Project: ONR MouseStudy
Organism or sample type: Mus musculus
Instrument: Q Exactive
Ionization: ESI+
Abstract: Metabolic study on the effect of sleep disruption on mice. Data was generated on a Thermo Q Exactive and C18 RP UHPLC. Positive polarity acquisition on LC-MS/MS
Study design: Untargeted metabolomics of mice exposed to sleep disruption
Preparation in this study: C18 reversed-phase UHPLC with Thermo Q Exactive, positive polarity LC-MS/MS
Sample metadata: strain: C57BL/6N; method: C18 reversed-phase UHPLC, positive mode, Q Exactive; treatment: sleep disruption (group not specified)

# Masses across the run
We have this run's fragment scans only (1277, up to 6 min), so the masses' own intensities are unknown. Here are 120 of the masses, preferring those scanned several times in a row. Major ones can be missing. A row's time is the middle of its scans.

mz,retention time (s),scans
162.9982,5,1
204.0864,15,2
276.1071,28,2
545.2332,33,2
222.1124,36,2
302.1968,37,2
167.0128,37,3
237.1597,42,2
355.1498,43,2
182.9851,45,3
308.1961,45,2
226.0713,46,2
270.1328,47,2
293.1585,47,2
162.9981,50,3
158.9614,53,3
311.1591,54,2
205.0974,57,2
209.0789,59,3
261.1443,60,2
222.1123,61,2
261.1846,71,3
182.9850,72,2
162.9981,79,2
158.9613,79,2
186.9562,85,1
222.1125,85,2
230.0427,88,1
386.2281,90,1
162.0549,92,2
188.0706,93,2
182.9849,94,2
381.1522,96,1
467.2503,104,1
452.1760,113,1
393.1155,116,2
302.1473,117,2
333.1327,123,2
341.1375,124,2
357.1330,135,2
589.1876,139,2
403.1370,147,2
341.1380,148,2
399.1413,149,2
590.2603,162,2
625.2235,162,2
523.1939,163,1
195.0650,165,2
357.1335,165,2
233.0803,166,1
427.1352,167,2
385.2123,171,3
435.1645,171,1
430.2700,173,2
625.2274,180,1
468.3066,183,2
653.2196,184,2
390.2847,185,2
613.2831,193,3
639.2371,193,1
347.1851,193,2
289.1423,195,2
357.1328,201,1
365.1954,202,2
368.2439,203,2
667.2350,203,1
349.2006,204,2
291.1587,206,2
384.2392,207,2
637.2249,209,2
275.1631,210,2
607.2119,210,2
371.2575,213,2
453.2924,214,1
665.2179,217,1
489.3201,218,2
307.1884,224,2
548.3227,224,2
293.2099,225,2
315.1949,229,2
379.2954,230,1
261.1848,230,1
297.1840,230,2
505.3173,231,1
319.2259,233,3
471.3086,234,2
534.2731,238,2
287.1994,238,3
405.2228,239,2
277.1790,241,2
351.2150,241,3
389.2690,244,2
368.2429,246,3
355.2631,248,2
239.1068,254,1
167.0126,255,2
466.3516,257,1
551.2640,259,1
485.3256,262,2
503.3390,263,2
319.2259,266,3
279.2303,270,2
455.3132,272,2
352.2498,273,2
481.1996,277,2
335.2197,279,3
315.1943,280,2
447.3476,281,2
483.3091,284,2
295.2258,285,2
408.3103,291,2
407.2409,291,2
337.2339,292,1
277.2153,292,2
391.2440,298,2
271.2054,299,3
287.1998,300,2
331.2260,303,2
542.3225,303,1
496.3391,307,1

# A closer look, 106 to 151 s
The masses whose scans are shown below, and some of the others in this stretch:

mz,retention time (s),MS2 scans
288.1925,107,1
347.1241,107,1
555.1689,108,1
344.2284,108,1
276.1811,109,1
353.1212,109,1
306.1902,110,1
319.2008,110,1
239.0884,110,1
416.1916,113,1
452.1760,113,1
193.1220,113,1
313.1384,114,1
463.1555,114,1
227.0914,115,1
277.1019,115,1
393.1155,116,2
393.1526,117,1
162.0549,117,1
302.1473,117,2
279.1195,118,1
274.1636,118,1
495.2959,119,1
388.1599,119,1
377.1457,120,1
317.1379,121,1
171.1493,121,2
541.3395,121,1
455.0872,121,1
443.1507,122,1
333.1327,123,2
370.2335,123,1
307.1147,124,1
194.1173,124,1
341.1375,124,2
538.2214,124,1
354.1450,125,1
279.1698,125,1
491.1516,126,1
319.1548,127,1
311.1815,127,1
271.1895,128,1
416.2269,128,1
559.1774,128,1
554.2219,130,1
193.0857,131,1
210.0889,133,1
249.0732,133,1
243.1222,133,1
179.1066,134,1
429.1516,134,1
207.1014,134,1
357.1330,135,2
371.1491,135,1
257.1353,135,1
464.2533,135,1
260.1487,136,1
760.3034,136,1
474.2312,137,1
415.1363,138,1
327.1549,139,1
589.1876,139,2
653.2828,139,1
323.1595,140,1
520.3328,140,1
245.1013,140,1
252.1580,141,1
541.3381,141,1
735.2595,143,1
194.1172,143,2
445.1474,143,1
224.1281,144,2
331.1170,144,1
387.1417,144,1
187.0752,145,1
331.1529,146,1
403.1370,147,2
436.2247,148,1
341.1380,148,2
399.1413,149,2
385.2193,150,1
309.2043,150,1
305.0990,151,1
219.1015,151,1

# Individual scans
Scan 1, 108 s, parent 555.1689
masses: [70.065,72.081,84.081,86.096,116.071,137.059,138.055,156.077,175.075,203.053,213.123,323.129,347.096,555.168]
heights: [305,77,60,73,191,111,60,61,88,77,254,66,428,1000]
Small ions: 138.055 C7H8NO2+, 116.071 C5H10NO2+, 86.096 C5H12N+, 84.081 C5H10N+, 72.081 C4H10N+, 70.065 C4H8N+. No confident formula. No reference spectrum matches.

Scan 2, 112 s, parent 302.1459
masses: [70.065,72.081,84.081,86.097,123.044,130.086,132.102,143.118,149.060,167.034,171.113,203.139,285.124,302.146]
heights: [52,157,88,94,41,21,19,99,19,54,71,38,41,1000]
Small ions: 86.097 C5H12N+, 84.081 C5H10N+, 72.081 C4H10N+, 70.065 C4H8N+. No confident formula. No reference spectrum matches.

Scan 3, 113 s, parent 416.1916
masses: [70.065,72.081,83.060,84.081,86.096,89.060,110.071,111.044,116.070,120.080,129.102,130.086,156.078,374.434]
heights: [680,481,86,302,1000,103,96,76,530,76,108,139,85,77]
Ion formula probably C19H30NO9+. This ion alone may not settle the call. Confidence 0.85.
Assigned peaks:
  130.086 C6H12NO2+
  120.080 C8H10N+
  116.070 C5H10NO2+
  111.044 C6H7O2+
  89.060 C4H9O2+
  86.096 C5H12N+
  84.081 C5H10N+
  72.081 C4H10N+
  70.065 C4H8N+

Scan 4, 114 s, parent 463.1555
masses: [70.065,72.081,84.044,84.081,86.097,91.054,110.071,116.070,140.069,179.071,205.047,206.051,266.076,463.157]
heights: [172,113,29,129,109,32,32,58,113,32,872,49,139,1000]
Small ions: 116.070 C5H10NO2+, 86.097 C5H12N+, 84.081 C5H10N+, 72.081 C4H10N+, 70.065 C4H8N+. No confident formula. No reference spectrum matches.

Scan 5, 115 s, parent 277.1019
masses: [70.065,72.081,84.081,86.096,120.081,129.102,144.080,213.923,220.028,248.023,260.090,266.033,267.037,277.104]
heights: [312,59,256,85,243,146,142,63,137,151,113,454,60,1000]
Small ions: 144.080 C10H10N+, 120.081 C8H10N+, 86.096 C5H12N+, 84.081 C5H10N+, 72.081 C4H10N+, 70.065 C4H8N+. No confident formula. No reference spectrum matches.

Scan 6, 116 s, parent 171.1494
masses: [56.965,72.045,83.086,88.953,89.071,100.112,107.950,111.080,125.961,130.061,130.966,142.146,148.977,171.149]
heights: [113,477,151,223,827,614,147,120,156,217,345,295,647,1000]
C9H19N2O+; most likely C9H18N2O as [M+H]+. No structure assigned. Confidence 0.83.
Assigned peaks:
  171.149 C9H19N2O+ (precursor)
  111.080 C7H11O+ (loss of C2H8N2)
  100.112 C6H14N+ (loss of C3H5NO)
  89.071 C3H9N2O+ (loss of C6H10)
  83.086 C6H11+ (loss of C3H8N2O)
  72.045 C3H6NO+ (loss of C6H13N)

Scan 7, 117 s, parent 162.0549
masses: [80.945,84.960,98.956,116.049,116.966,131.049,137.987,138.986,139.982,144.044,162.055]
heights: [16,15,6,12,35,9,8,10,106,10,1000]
Likely magnesium adduct ion: MgC3H12N3OS+. Confidence 0.56.

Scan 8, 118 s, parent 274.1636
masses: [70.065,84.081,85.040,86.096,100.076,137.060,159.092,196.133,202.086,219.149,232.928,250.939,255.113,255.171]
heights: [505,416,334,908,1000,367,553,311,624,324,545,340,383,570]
Ion formula C13H24NO5+; adduct and structure open. This scan alone may not settle the call. Confidence 0.93.
Assigned peaks:
  196.133 C11H18NO2+ (loss of C2H6O3)
  137.060 C8H9O2+

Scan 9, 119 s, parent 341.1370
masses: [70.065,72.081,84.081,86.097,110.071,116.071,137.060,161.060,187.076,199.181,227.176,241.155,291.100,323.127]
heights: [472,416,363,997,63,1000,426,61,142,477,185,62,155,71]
Small ions: 116.071 C5H10NO2+, 86.097 C5H12N+, 84.081 C5H10N+, 72.081 C4H10N+, 70.065 C4H8N+. Tentative formulas, best first: C12H25N2O7S+, score 0.48. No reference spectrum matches.

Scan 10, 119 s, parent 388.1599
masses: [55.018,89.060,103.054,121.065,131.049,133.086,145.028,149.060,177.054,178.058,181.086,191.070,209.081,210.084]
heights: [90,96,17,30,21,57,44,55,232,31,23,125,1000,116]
[M+NH4]+ of C17H22O9; probably sinapaldehyde glucoside, COc1cc(C=CC=O)cc(OC)c1OC1OC(CO)C(O)C(O)C1O or a near isomer. Confidence 0.85. Class: Organooxygen compounds.
Assigned peaks:
  209.081 C11H13O4+
  191.070 C11H11O3+
  177.054 C10H9O3+
  149.060 C9H9O2+
  145.028 C9H5O2+
  133.086 C6H13O3+
  89.060 C4H9O2+
  55.018 C3H3O+
Candidates for C17H22O9 [M+NH4]+, with the chance of each:
  0.44 sinapaldehyde glucoside, COc1cc(C=CC=O)cc(OC)c1OC1OC(CO)C(O)C(O)C1O
  0.56 not listed

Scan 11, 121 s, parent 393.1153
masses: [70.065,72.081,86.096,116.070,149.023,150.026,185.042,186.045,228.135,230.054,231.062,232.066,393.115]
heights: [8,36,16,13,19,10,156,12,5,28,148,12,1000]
Appears at about the same time as scan 10, and the two masses fit one molecule, C17H22O9, as [M+NH4]+ there and [M+Na]+ here. Without that clue: Losses from the precursor: C6H10O5 to 231.062. Small ions: 116.070 C5H10NO2+, 86.096 C5H12N+, 72.081 C4H10N+, 70.065 C4H8N+. No confident formula. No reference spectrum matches.

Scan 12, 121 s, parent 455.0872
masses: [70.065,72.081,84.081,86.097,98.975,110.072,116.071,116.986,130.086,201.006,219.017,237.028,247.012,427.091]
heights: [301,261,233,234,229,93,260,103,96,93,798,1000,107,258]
Losses from the precursor: CO to 427.091. Small ions: 116.071 C5H10NO2+, 86.097 C5H12N+, 84.081 C5H10N+, 72.081 C4H10N+, 70.065 C4H8N+. Tentative formulas, best first: C17H19N4O9S+, score 0.20. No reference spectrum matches.

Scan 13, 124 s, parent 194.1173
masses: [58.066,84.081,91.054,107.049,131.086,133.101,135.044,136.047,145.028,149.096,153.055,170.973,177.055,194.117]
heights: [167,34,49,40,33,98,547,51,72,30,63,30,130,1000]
C11H16NO2+; most likely C11H15NO2 as [M+H]+. No structure assigned. Confidence 0.82.
Assigned peaks:
  194.117 C11H16NO2+ (precursor)
  149.096 C10H13O+ (loss of CH3NO)
  135.044 C8H7O2+ (loss of C3H9N)
  133.101 C10H13+ (loss of CH3NO2)
  131.086 C10H11+ (loss of CH5NO2)
  107.049 C7H7O+ (loss of C4H9NO)
  91.054 C7H7+
  84.081 C5H10N+
  58.066 C3H8N+

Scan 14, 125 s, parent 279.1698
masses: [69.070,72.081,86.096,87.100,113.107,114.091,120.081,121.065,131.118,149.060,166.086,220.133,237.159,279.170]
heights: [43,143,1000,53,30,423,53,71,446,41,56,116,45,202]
C15H23N2O3+; most likely C15H22N2O3 as [M+H]+. No structure assigned. Confidence 0.97.
Assigned peaks:
  279.170 C15H23N2O3+ (precursor)
  237.159 C13H21N2O2+ (loss of C2H2O)
  220.133 C13H18NO2+ (loss of C2H5NO)
  166.086 C9H12NO2+
  149.060 C9H9O2+
  131.118 C6H15N2O+
  121.065 C8H9O+
  120.081 C8H10N+
  114.091 C6H12NO+
  86.096 C5H12N+
  72.081 C4H10N+
  69.070 C5H9+
Candidates for C15H22N2O3 [M+H]+, with the chance of each:
  0.13 CC(=O)NCCCCNC(=O)CCc1ccccc1O (in silico)
  0.03 CC(=O)NCCCCNC(=O)CCc1ccc(O)cc1 (in silico)
  0.84 not listed

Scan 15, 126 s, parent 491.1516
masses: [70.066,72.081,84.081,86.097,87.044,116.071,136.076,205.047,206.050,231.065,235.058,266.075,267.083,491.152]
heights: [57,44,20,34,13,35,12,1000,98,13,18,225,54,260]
C22H28NaO11+; most likely C22H28O11 as [M+Na]+. No structure assigned. This scan alone may not settle the call. Confidence 0.91.
Assigned peaks:
  491.152 C22H28NaO11+ (precursor)
  267.083 C11H16NaO6+
  266.075 C11H15NaO6+•
  205.047 C9H10NaO4+
Candidates for C22H28O11 [M+Na]+, with the chance of each:
  0.17 COc1cc(C(=O)C(CO)Oc2c(OC)cc(C(O)C(O)CO)cc2OC)cc(OC)c1O (in silico)
  0.83 not listed

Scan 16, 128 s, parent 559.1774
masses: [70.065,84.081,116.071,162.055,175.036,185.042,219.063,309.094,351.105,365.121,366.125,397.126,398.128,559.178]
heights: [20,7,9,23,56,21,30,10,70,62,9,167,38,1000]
Losses from the precursor: C6H10O5 to 397.126. Small ions: 116.071 C5H10NO2+, 70.065 C4H8N+. No confident formula. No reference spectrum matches.

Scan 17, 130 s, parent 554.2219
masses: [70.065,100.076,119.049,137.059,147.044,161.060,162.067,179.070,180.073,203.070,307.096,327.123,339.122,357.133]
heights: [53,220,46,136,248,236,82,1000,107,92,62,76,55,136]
Ion formula C26H36NO12+; adduct and structure open. Confidence 1.00.
Assigned peaks:
  357.133 C20H21O6+
  327.123 C19H19O5+
  203.070 C12H11O3+
  179.070 C10H11O3+
  161.060 C10H9O2+
  147.044 C9H7O2+
  137.059 C8H9O2+
  119.049 C8H7O+

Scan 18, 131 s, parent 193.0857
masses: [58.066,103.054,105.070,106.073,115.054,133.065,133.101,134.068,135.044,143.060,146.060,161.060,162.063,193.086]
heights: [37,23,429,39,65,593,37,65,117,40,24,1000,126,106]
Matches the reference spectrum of Sinapyl alcohol. Formula C11H14O4, ion [M+H-H2O]+, structure COc1cc(C=CCO)cc(OC)c1O.
Assigned peaks:
  193.086 C11H13O3+ (precursor)
  161.060 C10H9O2+ (loss of CH4O)
  135.044 C8H7O2+ (loss of C3H6O)
  133.065 C9H9O+ (loss of C2H4O2)
  115.054 C9H7+ (loss of C2H6O3)
  105.070 C8H9+ (loss of C3H4O3)
  103.054 C8H7+ (loss of C3H6O3)

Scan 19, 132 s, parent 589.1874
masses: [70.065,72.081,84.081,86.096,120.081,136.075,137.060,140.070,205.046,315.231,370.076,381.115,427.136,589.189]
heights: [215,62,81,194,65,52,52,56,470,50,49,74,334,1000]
Losses from the precursor: C6H10O5 to 427.136. Small ions: 120.081 C8H10N+, 86.096 C5H12N+, 84.081 C5H10N+, 72.081 C4H10N+, 70.065 C4H8N+. Tentative formulas, best first: C24H33N2O15+, score 0.17. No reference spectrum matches.

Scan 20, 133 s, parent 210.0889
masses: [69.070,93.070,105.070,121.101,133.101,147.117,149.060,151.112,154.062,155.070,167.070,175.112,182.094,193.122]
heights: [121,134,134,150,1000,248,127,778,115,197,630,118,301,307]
Losses from the precursor: CO to 182.094, C2H8NO4P to 69.070. Small ions: 133.101 C10H13+, 105.070 C8H9+, 93.070 C7H9+, 69.070 C5H9+. No confident formula. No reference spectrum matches.

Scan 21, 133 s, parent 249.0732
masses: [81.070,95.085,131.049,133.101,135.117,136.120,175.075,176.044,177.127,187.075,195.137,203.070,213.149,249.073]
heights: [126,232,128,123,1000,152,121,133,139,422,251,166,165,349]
Small ions: 95.085 C7H11+, 81.070 C6H9+. No confident formula. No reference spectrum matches.

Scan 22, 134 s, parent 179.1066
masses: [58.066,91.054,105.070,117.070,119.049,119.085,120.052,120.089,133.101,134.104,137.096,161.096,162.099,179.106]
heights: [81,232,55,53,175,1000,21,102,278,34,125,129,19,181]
Ion formula C11H15O2+; adduct and structure open. Confidence 1.00.
Assigned peaks:
  179.106 C11H15O2+ (precursor)
  161.096 C11H13O+ (loss of H2O)
  137.096 C9H13O+ (loss of C2H2O)
  133.101 C10H13+ (loss of CH2O2)
  119.085 C9H11+ (loss of C2H4O2)
  119.049 C8H7O+ (loss of C3H8O)
  117.070 C9H9+ (loss of C2H6O2)
  105.070 C8H9+ (loss of C3H6O2)
  91.054 C7H7+ (loss of C4H8O2)

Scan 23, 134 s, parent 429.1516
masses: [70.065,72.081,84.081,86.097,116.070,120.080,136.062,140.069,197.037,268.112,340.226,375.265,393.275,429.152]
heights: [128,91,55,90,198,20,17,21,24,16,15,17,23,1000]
Small ions: 120.080 C8H10N+, 116.070 C5H10NO2+, 86.097 C5H12N+, 84.081 C5H10N+, 72.081 C4H10N+, 70.065 C4H8N+. No confident formula. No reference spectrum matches.

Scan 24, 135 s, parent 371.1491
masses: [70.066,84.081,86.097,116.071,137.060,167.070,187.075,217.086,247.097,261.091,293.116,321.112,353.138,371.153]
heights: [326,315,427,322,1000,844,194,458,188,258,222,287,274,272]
Losses from the precursor: H2O to 353.138. Small ions: 116.071 C5H10NO2+, 86.097 C5H12N+, 84.081 C5H10N+, 70.066 C4H8N+. No confident formula. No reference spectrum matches.

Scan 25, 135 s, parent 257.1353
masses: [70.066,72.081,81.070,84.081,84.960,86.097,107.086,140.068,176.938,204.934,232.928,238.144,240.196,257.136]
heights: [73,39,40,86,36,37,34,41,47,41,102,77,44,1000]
Small ions: 107.086 C8H11+, 81.070 C6H9+. No confident formula. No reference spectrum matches.

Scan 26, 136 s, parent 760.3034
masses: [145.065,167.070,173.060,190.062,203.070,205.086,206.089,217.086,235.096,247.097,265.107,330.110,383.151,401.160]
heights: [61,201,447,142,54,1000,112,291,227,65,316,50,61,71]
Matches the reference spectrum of Eleutheroside E. Formula C34H46O18, ion [M+NH4]+, structure COc1cc(C2OCC3C(c4cc(OC)c(OC5OC(CO)C(O)C(O)C5O)c(OC)c4)OCC23)cc(OC)c1OC1OC(CO)C(O)C(O)C1O. Isomers are not excluded.
Assigned peaks:
  401.160 C22H25O7+
  383.151 C22H23O6+
  265.107 C14H17O5+
  247.097 C14H15O4+
  235.096 C13H15O4+
  217.086 C13H13O3+
  205.086 C12H13O3+
  203.070 C12H11O3+
  190.062 C11H10O3+•
  173.060 C11H9O2+
  167.070 C9H11O3+
  145.065 C10H9O+

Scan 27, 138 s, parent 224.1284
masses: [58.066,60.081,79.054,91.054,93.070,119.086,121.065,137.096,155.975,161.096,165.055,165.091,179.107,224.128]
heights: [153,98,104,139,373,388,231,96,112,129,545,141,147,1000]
Ion formula probably C12H18NO3+. Confidence 0.80.
Assigned peaks:
  224.128 C12H18NO3+ (precursor)
  179.107 C11H15O2+ (loss of CH3NO)
  165.091 C10H13O2+ (loss of C2H5NO)
  165.055 C9H9O3+ (loss of C3H9N)
  161.096 C11H13O+ (loss of CH5NO2)
  137.096 C9H13O+ (loss of C3H5NO2)
  121.065 C8H9O+
  119.086 C9H11+
  93.070 C7H9+
  91.054 C7H7+
  79.054 C6H7+
  60.081 C3H10N+
  58.066 C3H8N+

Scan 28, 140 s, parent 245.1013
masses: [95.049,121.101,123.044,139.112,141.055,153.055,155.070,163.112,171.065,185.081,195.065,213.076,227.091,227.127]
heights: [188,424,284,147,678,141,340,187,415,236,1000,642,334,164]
C11H17O6+; most likely C11H16O6 as [M+H]+. No structure assigned. Confidence 0.89.
Assigned peaks:
  227.091 C11H15O5+ (loss of H2O)
  213.076 C10H13O5+ (loss of CH4O)
  195.065 C10H11O4+
  185.081 C9H13O4+ (loss of C2H4O2)
  171.065 C8H11O4+ (loss of C3H6O2)
  155.070 C8H11O3+ (loss of C3H6O3)
  153.055 C8H9O3+ (loss of C3H8O3)
  141.055 C7H9O3+
  139.112 C9H15O+
  123.044 C7H7O2+
  121.101 C9H13+
  95.049 C6H7O+

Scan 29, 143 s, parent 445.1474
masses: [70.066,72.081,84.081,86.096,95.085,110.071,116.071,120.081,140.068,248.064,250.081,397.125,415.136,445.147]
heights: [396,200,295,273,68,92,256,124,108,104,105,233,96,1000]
Losses from the precursor: CH2O to 415.136. Small ions: 120.081 C8H10N+, 116.071 C5H10NO2+, 95.085 C7H11+, 86.096 C5H12N+, 84.081 C5H10N+, 72.081 C4H10N+, 70.066 C4H8N+. No confident formula. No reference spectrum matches.

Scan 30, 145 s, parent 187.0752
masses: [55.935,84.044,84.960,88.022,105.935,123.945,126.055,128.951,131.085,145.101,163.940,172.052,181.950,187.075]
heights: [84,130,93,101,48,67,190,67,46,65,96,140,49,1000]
Ion formula C12H11O2+; adduct and structure open. This scan alone may not settle the call.

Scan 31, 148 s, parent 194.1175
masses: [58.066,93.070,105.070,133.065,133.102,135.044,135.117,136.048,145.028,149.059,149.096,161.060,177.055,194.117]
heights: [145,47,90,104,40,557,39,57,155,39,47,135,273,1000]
Ion formula probably C11H16NO2+. Confidence 0.79.
Assigned peaks:
  194.117 C11H16NO2+ (precursor)
  149.096 C10H13O+ (loss of CH3NO)
  149.059 C9H9O2+ (loss of C2H7N)
  135.117 C10H15+ (loss of CHNO2)
  135.044 C8H7O2+ (loss of C3H9N)
  133.102 C10H13+ (loss of CH3NO2)
  133.065 C9H9O+ (loss of C2H7NO)
  105.070 C8H9+ (loss of C3H7NO2)
  93.070 C7H9+
  58.066 C3H8N+
Candidates for C11H16NO2 [M]+, with the chance of each:
  0.16 (4-carboxyphenyl)methyl-trimethylazanium, C[N+](C)(C)Cc1ccc(C(=O)O)cc1
  0.84 not listed

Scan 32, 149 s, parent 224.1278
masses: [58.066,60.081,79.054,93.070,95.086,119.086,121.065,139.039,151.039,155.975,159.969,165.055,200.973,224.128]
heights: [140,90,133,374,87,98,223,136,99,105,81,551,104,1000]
Ion formula C12H18NO3+; adduct and structure open. Confidence 1.00.
Assigned peaks:
  224.128 C12H18NO3+ (precursor)
  165.055 C9H9O3+ (loss of C3H9N)
  151.039 C8H7O3+ (loss of C4H11N)
  139.039 C7H7O3+ (loss of C5H11N)
  121.065 C8H9O+
  119.086 C9H11+
  95.086 C7H11+
  93.070 C7H9+
  79.054 C6H7+
  60.081 C3H10N+
  58.066 C3H8N+

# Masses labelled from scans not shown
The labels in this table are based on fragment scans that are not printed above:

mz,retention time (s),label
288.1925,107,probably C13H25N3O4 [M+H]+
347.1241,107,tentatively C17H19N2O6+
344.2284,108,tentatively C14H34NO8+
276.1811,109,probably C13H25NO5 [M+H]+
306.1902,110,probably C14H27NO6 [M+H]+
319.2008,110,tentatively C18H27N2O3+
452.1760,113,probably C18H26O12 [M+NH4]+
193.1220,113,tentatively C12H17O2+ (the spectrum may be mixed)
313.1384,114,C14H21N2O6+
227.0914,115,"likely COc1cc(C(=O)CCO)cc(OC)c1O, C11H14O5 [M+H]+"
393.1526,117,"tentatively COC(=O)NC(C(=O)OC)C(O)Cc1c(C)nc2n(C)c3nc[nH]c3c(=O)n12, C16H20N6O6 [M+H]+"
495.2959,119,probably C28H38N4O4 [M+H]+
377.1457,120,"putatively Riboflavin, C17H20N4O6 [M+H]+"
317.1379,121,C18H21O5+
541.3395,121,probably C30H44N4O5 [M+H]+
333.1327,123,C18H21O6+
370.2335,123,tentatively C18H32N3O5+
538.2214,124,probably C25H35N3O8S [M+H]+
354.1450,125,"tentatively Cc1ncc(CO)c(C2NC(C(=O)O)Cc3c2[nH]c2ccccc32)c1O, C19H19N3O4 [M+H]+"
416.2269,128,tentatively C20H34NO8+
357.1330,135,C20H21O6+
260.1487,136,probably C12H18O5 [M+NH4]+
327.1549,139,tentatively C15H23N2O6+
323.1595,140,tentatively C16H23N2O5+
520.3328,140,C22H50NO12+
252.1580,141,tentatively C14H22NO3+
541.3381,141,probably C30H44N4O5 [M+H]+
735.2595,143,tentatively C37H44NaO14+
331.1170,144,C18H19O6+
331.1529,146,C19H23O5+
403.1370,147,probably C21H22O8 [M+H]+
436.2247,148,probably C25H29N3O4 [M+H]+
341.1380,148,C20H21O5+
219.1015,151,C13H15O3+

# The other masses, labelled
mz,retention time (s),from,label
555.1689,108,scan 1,unlabelled
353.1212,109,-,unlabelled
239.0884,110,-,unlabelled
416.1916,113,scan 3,tentatively C19H30NO9+
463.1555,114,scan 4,unlabelled
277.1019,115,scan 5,unlabelled
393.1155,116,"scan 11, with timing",probably [M+Na]+ of the molecule that gives 388.1599 (likely sinapaldehyde glucoside or an isomer)
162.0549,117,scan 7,probably a magnesium adduct ion
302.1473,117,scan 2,unlabelled
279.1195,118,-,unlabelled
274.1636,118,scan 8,probably C13H24NO5+
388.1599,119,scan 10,"likely sinapaldehyde glucoside or an isomer, C17H22O9 [M+NH4]+"
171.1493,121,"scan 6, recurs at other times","probably C9H18N2O [M+H]+ (perhaps background, or a peak's tail)"
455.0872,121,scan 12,unlabelled
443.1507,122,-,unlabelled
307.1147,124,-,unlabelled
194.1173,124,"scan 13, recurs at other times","probably C11H15NO2 [M+H]+ (perhaps background, or a peak's tail)"
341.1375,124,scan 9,unlabelled
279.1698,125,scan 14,probably C15H22N2O3 [M+H]+
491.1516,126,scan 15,probably C22H28O11 [M+Na]+
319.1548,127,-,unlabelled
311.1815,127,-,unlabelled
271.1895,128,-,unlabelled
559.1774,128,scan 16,unlabelled
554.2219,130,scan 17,C26H36NO12+
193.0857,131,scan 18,"putatively Sinapyl alcohol, C11H14O4 [M+H-H2O]+"
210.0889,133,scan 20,unlabelled
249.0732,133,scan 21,unlabelled
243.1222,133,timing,probably [M+H]+ of the molecule that gives 260.1487 (C12H18O5)
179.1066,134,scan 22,C11H15O2+
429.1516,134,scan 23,unlabelled
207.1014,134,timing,probably [M+H-2H2O]+ of the molecule that gives 260.1487 (C12H18O5)
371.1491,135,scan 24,unlabelled
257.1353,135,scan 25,unlabelled
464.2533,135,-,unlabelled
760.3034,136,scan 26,"putatively Eleutheroside E or an isomer, C34H46O18 [M+NH4]+"
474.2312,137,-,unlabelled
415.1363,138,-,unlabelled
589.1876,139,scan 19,unlabelled
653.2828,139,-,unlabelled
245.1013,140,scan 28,probably C11H16O6 [M+H]+
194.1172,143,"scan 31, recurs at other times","tentatively C11H16NO2+ (perhaps background, or a peak's tail)"
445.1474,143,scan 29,unlabelled
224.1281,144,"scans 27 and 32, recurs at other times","tentatively C12H18NO3+ (perhaps background, or a peak's tail)"
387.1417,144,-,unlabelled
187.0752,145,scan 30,probably C12H11O2+
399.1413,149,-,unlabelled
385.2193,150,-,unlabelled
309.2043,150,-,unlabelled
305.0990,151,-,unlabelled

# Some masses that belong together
- At 119 s, 2 masses probably come from one molecule, likely sinapaldehyde glucoside or an isomer (C17H22O9): 388.1599 [M+NH4]+ and 393.1155 [M+Na]+.
- At 136 s, 3 masses probably come from one molecule, C12H18O5: 260.1487 [M+NH4]+, 243.1222 [M+H]+ and 207.1014 [M+H-2H2O]+.